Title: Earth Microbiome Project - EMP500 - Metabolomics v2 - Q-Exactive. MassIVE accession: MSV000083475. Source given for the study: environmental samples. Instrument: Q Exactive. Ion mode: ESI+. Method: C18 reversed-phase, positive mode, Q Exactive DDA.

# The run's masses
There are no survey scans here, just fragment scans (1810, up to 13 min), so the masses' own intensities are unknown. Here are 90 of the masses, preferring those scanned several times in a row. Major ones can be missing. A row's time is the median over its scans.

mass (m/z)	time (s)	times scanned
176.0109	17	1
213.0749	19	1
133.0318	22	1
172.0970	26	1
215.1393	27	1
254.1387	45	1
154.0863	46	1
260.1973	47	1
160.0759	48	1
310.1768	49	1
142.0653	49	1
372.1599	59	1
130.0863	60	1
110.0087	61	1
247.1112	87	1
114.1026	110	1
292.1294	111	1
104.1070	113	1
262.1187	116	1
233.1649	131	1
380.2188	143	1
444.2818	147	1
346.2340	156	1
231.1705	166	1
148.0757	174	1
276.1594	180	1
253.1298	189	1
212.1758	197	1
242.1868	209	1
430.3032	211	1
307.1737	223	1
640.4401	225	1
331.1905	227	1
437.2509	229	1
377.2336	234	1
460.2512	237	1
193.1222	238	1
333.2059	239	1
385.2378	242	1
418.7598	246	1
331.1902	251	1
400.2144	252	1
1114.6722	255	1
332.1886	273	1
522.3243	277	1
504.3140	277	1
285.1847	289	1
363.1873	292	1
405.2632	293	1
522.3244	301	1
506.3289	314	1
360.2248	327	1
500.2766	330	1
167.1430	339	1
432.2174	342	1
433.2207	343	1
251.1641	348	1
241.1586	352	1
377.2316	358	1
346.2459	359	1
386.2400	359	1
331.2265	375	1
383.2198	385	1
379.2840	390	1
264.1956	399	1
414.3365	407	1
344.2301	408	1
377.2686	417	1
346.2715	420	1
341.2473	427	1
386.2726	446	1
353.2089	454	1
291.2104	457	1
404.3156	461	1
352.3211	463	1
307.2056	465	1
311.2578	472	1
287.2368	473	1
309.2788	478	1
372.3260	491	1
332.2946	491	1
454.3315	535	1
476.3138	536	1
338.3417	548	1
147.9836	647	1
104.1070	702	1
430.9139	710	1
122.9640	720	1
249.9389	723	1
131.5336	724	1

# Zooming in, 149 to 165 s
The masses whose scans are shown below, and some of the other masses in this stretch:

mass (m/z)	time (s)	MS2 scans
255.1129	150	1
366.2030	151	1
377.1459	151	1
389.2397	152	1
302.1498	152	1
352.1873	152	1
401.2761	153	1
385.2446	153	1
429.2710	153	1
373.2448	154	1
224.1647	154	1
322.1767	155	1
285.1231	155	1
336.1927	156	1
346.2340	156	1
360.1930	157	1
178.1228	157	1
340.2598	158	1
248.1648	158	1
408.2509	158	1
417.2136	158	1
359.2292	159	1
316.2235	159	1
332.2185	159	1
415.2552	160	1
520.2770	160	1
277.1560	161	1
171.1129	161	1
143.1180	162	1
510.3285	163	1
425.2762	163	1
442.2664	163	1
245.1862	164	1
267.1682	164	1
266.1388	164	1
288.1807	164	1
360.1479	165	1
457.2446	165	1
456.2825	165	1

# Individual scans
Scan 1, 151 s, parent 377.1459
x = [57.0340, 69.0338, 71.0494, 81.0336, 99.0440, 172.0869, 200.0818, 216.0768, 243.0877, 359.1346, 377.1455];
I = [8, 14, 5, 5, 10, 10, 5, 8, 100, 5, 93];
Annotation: Riboflavin, C17H20N4O6, [M+H]+, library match (level 2). SMILES Cc1cc2nc3c(=O)[nH]c(=O)nc-3n(CC(O)C(O)C(O)CO)c2cc1C. Belongs to Pteridines and derivatives.
Fragment ions: 377.1455: C17H21N4O6+ (precursor) | 359.1346: C17H19N4O5+ (loss of H2O) | 243.0877: C12H11N4O2+ (*n1c2nc(=O)[nH]c(=O)c-2nc2cc(C)c(C)cc21) | 216.0768: C11H10N3O2+ | 200.0818: C11H10N3O+ | 172.0869: C10H10N3+ | 99.0440: C5H7O2+ | 81.0336: C5H5O+ | 71.0494: C4H7O+ | 69.0338: C4H5O+ | 57.0340: C3H5O+

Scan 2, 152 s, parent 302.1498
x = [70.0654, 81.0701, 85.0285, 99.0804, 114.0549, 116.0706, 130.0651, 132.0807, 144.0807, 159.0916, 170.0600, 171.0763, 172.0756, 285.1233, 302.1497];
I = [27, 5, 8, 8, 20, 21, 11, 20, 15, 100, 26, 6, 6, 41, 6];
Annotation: Formula C16H19N3O3, ion [M+H]+. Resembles trp-pro (NC(Cc1c[nH]c2ccccc12)C(=O)N1CCCC1C(=O)O) but not peak for peak; possibly an isomer. Compound class: Carboxylic acids and derivatives.
Fragment ions: 302.1497: C16H20N3O3+ (precursor) | 285.1233: C16H17N2O3+ (loss of NH3) | 170.0600: C11H8NO+ | 159.0916: C10H11N2+ | 144.0807: C10H10N+ | 132.0807: C9H10N+

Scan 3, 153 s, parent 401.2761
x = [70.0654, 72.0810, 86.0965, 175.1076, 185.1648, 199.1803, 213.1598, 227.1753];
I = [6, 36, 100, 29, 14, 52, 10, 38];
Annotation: Ion C19H37N4O5+, likely [M+H]+ of C19H36N4O5; structure open. Likely class: Polypeptides.
Fragment ions: 227.1753: C12H23N2O2+ | 213.1598: C11H21N2O2+ | 199.1803: C11H23N2O+ | 185.1648: C10H21N2O+ | 175.1076: C7H15N2O3+ | 86.0965: C5H12N+ | 72.0810: C4H10N+ | 70.0654: C4H8N+

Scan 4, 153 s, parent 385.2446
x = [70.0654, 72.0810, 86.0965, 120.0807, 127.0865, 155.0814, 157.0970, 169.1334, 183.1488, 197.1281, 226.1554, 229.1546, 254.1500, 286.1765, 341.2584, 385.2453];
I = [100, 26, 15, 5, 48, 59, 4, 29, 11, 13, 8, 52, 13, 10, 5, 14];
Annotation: Ion C18H33N4O5+, likely [M+H]+ of C18H32N4O5; structure open. Likely class: Polypeptides.
Fragment ions: 385.2453: C18H33N4O5+ (precursor) | 286.1765: C13H24N3O4+ (loss of C5H9NO) | 254.1500: C12H20N3O3+ | 229.1546: C11H21N2O3+ | 226.1554: C11H20N3O2+ | 197.1281: C10H17N2O2+ | 183.1488: C10H19N2O+ | 169.1334: C9H17N2O+ | 157.0970: C7H13N2O2+ | 155.0814: C7H11N2O2+ | 127.0865: C6H11N2O+ | 120.0807: C8H10N+ | 86.0965: C5H12N+ | 72.0810: C4H10N+ | 70.0654: C4H8N+

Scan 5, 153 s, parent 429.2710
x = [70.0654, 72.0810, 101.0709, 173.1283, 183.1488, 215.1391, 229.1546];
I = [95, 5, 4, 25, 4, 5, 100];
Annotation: Ion C20H37N4O6+, likely [M+H]+ of C20H36N4O6; structure open.
Ranked candidates for C20H36N4O6 [M+H]+: CCC(C)C(NC(=O)C1CCCN1C(=O)C(NC(=O)C(N)C(C)O)C(C)C)C(=O)O (in silico) 9% | CC(C)CC(NC(=O)C1CCCN1C(=O)C(NC(=O)C(N)C(C)O)C(C)C)C(=O)O (in silico) 3% | not listed 88%
Fragment ions: 229.1546: C11H21N2O3+ | 215.1391: C10H19N2O3+ | 183.1488: C10H19N2O+ | 173.1283: C8H17N2O2+ | 101.0709: C4H9N2O+ | 72.0810: C4H10N+ | 70.0654: C4H8N+

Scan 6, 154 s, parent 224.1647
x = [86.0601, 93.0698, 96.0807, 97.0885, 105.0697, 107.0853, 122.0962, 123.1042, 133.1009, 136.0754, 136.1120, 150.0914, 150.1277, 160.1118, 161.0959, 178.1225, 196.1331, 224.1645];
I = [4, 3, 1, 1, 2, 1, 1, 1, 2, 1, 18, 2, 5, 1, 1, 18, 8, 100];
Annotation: Composition C13H22NO2+; not identified further.
Fragment ions: 224.1645: C13H22NO2+ (precursor) | 196.1331: C11H18NO2+ (loss of C2H4) | 178.1225: C11H16NO+ (loss of C2H6O) | 161.0959: C11H13O+ | 160.1118: C11H14N+ | 150.1277: C10H16N+ (loss of C3H6O2) | 150.0914: C9H12NO+ (loss of C4H10O) | 136.1120: C9H14N+ (loss of C4H8O2) | 136.0754: C8H10NO+ (loss of C5H12O) | 133.1009: C10H13+ (loss of C3H9NO2) | 122.0962: C8H12N+ | 107.0853: C8H11+ | 105.0697: C8H9+ | 96.0807: C6H10N+ | 93.0698: C7H9+ | 86.0601: C4H8NO+

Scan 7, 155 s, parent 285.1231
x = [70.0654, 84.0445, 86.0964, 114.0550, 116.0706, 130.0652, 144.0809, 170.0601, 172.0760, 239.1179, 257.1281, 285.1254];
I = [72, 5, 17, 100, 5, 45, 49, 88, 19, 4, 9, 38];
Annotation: Comes out with scan 2, and together they fit one molecule, C16H19N3O3, as [M+H]+ there and [M+H-NH3]+ here. That would make the ion C16H17N2O3+.
Fragment ions: 285.1254: C16H17N2O3+ (precursor) | 257.1281: C15H17N2O2+ (loss of CO) | 239.1179: C15H15N2O+ (loss of CH2O2) | 172.0760: C11H10NO+ | 170.0601: C11H8NO+ | 144.0809: C10H10N+ | 130.0652: C9H8N+ | 116.0706: C5H10NO2+ | 114.0550: C5H8NO2+ | 84.0445: C4H6NO+ | 70.0654: C4H8N+

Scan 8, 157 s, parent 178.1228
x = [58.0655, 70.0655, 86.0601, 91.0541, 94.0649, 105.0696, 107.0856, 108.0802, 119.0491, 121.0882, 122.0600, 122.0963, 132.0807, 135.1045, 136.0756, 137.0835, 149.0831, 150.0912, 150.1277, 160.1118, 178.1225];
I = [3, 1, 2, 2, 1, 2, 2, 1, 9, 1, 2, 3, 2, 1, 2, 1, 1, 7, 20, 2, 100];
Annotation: Composition C11H16NO+; not identified further.
Fragment ions: 178.1225: C11H16NO+ (precursor) | 160.1118: C11H14N+ (loss of H2O) | 150.1277: C10H16N+ (loss of CO) | 150.0912: C9H12NO+ (loss of C2H4) | 136.0756: C8H10NO+ (loss of C3H6) | 132.0807: C9H10N+ (loss of C2H6O) | 122.0963: C8H12N+ (loss of C3H4O) | 122.0600: C7H8NO+ (loss of C4H8) | 119.0491: C8H7O+ (loss of C3H9N) | 108.0802: C7H10N+ (loss of C4H6O) | 107.0856: C8H11+ (loss of C3H5NO) | 105.0696: C8H9+ (loss of C3H7NO) | 94.0649: C6H8N+ (loss of C5H8O) | 91.0541: C7H7+ (loss of C4H9NO) | 86.0601: C4H8NO+ (loss of C7H8) | 70.0655: C4H8N+ | 58.0655: C3H8N+

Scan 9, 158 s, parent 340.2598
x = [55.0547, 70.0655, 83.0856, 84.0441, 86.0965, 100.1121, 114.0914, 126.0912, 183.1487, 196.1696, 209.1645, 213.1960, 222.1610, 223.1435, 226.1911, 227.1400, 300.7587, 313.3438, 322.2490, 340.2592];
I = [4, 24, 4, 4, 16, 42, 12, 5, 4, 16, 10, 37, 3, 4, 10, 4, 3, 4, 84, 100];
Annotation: Ion C18H34N3O3+, likely [M+H]+ of C18H33N3O3; structure open.
Ranked candidates for C18H33N3O3 [M+H]+: O=C1CCCCCNC(=O)CCCCC(=O)NCCCCCCN1 (in silico) 17% | O=C1CCCCCNC(=O)CCCCCNC(=O)CCCCCN1 12% | not listed 71%
Fragment ions: 340.2592: C18H34N3O3+ (precursor) | 322.2490: C18H32N3O2+ (loss of H2O) | 227.1400: C11H19N2O3+ | 226.1911: C12H24N3O+ | 223.1435: C12H19N2O2+ | 213.1960: C12H25N2O+ | 209.1645: C12H21N2O+ | 196.1696: C12H22NO+ | 183.1487: C10H19N2O+ | 126.0912: C7H12NO+ | 114.0914: C6H12NO+ | 100.1121: C6H14N+ | 86.0965: C5H12N+ | 84.0441: C4H6NO+ | 83.0856: C6H11+ | 70.0655: C4H8N+ | 55.0547: C4H7+

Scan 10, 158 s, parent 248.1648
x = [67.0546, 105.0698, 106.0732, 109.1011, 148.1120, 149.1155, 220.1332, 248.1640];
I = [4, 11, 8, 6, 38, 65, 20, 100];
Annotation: Ion formula probably C15H22NO2+.

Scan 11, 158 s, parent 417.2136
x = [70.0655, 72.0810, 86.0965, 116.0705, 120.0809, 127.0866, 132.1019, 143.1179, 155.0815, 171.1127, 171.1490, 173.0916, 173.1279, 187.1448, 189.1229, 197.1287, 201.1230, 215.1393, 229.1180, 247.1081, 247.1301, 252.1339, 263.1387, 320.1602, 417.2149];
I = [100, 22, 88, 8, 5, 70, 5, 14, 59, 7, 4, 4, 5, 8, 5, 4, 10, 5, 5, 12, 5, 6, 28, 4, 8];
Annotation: Ion C21H29N4O5+, likely [M+H]+ of C21H28N4O5; structure open.
Ranked candidates for C21H28N4O5 [M+H]+: NCC(=O)N1CCCC1C(=O)NC(Cc1ccccc1)C(=O)N1CCCC1C(=O)O (in silico) 22% | not listed 78%
Fragment ions: 417.2149: C21H29N4O5+ (precursor) | 320.1602: C16H22N3O4+ (loss of C5H7NO) | 263.1387: C14H19N2O3+ | 252.1339: C12H18N3O3+ | 247.1081: C13H15N2O3+ | 229.1180: C10H17N2O4+ | 215.1393: C10H19N2O3+ | 201.1230: C9H17N2O3+ | 197.1287: C10H17N2O2+ | 189.1229: C8H17N2O3+ | 187.1448: C9H19N2O2+ | 173.1279: C8H17N2O2+ | 173.0916: C7H13N2O3+ | 171.1490: C9H19N2O+ | 171.1127: C8H15N2O2+ | 155.0815: C7H11N2O2+ | 143.1179: C7H15N2O+ | 132.1019: C6H14NO2+ | 127.0866: C6H11N2O+ | 120.0809: C8H10N+ | 116.0705: C5H10NO2+ | 86.0965: C5H12N+ | 72.0810: C4H10N+ | 70.0655: C4H8N+

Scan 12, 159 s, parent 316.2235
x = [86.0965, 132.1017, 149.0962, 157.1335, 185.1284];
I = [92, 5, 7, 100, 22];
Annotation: Ion C15H30N3O4+, likely [M+H]+ of C15H29N3O4; structure open.
Ranked candidates for C15H29N3O4 [M+H]+: Ala-Ile-Ile, CCC(C)C(NC(=O)C(NC(=O)C(C)N)C(C)CC)C(=O)O 8% | Ala-Ile-Leu, CCC(C)C(NC(=O)C(C)N)C(=O)NC(CC(C)C)C(=O)O 6% | Ala-Leu-Ile, CCC(C)C(NC(=O)C(CC(C)C)NC(=O)C(C)N)C(=O)O 5% | Ala-Leu-Leu, CC(C)CC(NC(=O)C(CC(C)C)NC(=O)C(C)N)C(=O)O 3% | not listed 78%
Fragment ions: 185.1284: C9H17N2O2+ | 157.1335: C8H17N2O+ | 149.0962: C10H13O+ | 132.1017: C6H14NO2+ | 86.0965: C5H12N+

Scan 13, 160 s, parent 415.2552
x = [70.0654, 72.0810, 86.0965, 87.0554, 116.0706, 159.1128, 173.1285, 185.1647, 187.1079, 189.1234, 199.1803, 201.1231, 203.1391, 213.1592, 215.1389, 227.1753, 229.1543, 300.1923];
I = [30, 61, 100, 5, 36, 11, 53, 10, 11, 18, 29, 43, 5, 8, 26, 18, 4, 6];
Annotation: Ion C19H35N4O6+, likely [M+H]+ of C19H34N4O6; structure open.
Fragment ions: 300.1923: C14H26N3O4+ | 229.1543: C11H21N2O3+ | 227.1753: C12H23N2O2+ | 215.1389: C10H19N2O3+ | 213.1592: C11H21N2O2+ | 203.1391: C9H19N2O3+ | 201.1231: C9H17N2O3+ | 199.1803: C11H23N2O+ | 189.1234: C8H17N2O3+ | 187.1079: C8H15N2O3+ | 185.1647: C10H21N2O+ | 173.1285: C8H17N2O2+ | 159.1128: C7H15N2O2+ | 116.0706: C5H10NO2+ | 87.0554: C3H7N2O+ | 86.0965: C5H12N+ | 72.0810: C4H10N+ | 70.0654: C4H8N+

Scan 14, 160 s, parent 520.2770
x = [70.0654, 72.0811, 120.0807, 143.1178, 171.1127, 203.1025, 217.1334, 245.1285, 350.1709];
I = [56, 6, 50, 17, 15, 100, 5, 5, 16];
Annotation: Ion C25H38N5O7+, likely [M+H]+ of C25H37N5O7; structure open. Likely class: Polypeptides.
Ranked candidates for C25H37N5O7 [M+H]+: CC(N)C(=O)NC(C(=O)NC(Cc1ccccc1)C(=O)N1CCCC1C(=O)NC(CO)C(=O)O)C(C)C (in silico) 14% | not listed 86%
Fragment ions: 350.1709: C17H24N3O5+ | 245.1285: C14H17N2O2+ | 217.1334: C13H17N2O+ | 203.1025: C8H15N2O4+ | 171.1127: C8H15N2O2+ | 143.1178: C7H15N2O+ | 120.0807: C8H10N+ | 72.0811: C4H10N+ | 70.0654: C4H8N+

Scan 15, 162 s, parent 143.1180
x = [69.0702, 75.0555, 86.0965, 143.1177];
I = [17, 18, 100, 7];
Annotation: Composition C7H15N2O+; not identified further. Likely class: Carboxylic acids and derivatives. Possibly formed in the source.
Fragment ions: 143.1177: C7H15N2O+ (precursor) | 86.0965: C5H12N+ (loss of C2H3NO) | 75.0555: C2H7N2O+ (loss of C5H8) | 69.0702: C5H9+ (loss of C2H6N2O)

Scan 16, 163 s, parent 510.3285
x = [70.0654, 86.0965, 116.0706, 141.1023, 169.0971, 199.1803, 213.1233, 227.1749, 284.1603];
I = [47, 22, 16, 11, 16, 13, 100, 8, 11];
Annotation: Ion C25H44N5O6+, likely [M+H]+ of C25H43N5O6; structure open. Likely class: Polypeptides.
Fragment ions: 284.1603: C13H22N3O4+ | 227.1749: C12H23N2O2+ | 213.1233: C10H17N2O3+ | 199.1803: C11H23N2O+ | 169.0971: C8H13N2O2+ | 141.1023: C7H13N2O+ | 116.0706: C5H10NO2+ | 86.0965: C5H12N+ | 70.0654: C4H8N+

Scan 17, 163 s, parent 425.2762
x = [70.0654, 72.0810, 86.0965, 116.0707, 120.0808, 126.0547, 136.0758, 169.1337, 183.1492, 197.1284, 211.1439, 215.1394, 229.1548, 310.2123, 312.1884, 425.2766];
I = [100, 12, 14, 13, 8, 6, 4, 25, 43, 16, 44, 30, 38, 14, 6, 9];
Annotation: Ion C21H37N4O5+, likely [M+H]+ of C21H36N4O5; structure open.
Ranked candidates for C21H36N4O5 [M+H]+: CC(C)CC(N)C(=O)N1CCCC1C(=O)NC(C(=O)N1CCCC1C(=O)O)C(C)C (in silico) 11% | CCC(C)C(N)C(=O)N1CCCC1C(=O)NC(C(=O)N1CCCC1C(=O)O)C(C)C (in silico) 3% | not listed 86%
Fragment ions: 425.2766: C21H37N4O5+ (precursor) | 310.2123: C16H28N3O3+ | 229.1548: C11H21N2O3+ | 215.1394: C10H19N2O3+ | 211.1439: C11H19N2O2+ | 197.1284: C10H17N2O2+ | 183.1492: C10H19N2O+ | 169.1337: C9H17N2O+ | 136.0758: C8H10NO+ | 126.0547: C6H8NO2+ | 120.0808: C8H10N+ | 116.0707: C5H10NO2+ | 86.0965: C5H12N+ | 72.0810: C4H10N+ | 70.0654: C4H8N+

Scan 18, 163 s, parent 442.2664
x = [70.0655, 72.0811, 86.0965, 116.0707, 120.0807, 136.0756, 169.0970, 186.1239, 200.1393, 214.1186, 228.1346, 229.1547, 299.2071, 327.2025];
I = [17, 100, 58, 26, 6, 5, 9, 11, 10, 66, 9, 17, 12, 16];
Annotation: Ion C20H36N5O6+, likely [M+H]+ of C20H35N5O6; structure open.
Fragment ions: 327.2025: C15H27N4O4+ | 299.2071: C14H27N4O3+ | 229.1547: C11H21N2O3+ | 228.1346: C10H18N3O3+ | 214.1186: C9H16N3O3+ | 200.1393: C9H18N3O2+ | 186.1239: C8H16N3O2+ | 169.0970: C8H13N2O2+ | 136.0756: C8H10NO+ | 120.0807: C8H10N+ | 116.0707: C5H10NO2+ | 86.0965: C5H12N+ | 72.0811: C4H10N+ | 70.0655: C4H8N+

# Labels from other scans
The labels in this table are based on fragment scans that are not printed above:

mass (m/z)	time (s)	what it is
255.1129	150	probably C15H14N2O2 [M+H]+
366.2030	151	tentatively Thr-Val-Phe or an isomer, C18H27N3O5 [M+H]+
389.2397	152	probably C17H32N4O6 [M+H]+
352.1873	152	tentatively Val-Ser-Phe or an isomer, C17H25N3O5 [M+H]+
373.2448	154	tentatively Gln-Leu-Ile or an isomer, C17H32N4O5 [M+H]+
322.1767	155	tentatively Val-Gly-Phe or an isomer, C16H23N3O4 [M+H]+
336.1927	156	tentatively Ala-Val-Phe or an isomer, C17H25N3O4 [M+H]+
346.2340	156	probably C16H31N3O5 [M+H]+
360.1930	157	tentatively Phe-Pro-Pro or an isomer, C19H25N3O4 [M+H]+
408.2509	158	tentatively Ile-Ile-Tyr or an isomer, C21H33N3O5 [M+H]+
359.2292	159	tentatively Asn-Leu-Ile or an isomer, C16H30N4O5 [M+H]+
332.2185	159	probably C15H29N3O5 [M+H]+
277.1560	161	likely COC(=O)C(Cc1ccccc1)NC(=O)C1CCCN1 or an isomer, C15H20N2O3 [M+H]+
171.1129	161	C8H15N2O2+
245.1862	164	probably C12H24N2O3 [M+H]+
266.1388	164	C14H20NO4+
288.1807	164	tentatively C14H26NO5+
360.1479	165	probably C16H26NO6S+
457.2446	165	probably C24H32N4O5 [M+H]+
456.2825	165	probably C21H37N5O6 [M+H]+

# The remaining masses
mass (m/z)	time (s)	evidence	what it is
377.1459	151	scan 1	putatively Riboflavin, C17H20N4O6 [M+H]+
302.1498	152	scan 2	tentatively trp-pro or an isomer, C16H19N3O3 [M+H]+
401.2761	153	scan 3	probably C19H36N4O5 [M+H]+
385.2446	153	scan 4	probably C18H32N4O5 [M+H]+
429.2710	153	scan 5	probably C20H36N4O6 [M+H]+
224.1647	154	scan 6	C13H22NO2+
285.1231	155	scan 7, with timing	probably [M+H-NH3]+ of the molecule that gives 302.1498 (tentatively trp-pro or an isomer)
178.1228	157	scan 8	C11H16NO+
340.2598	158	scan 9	probably C18H33N3O3 [M+H]+
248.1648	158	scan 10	tentatively C15H22NO2+
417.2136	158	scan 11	probably C21H28N4O5 [M+H]+
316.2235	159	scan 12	probably C15H29N3O4 [M+H]+
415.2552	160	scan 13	probably C19H34N4O6 [M+H]+
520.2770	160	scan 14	probably C25H37N5O7 [M+H]+
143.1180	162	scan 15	C7H15N2O+
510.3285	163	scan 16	probably C25H43N5O6 [M+H]+
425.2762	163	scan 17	probably C21H36N4O5 [M+H]+
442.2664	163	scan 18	probably C20H35N5O6 [M+H]+
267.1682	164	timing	probably [M+Na]+ of the molecule that gives 245.1862 (C12H24N2O3)

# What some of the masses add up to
- At 152 s, 2 masses probably come from one molecule, tentatively trp-pro or an isomer (C16H19N3O3): 302.1498 [M+H]+ and 285.1231 [M+H-NH3]+.
- At 164 s, 2 masses probably come from one molecule, C12H24N2O3: 245.1862 [M+H]+ and 267.1682 [M+Na]+.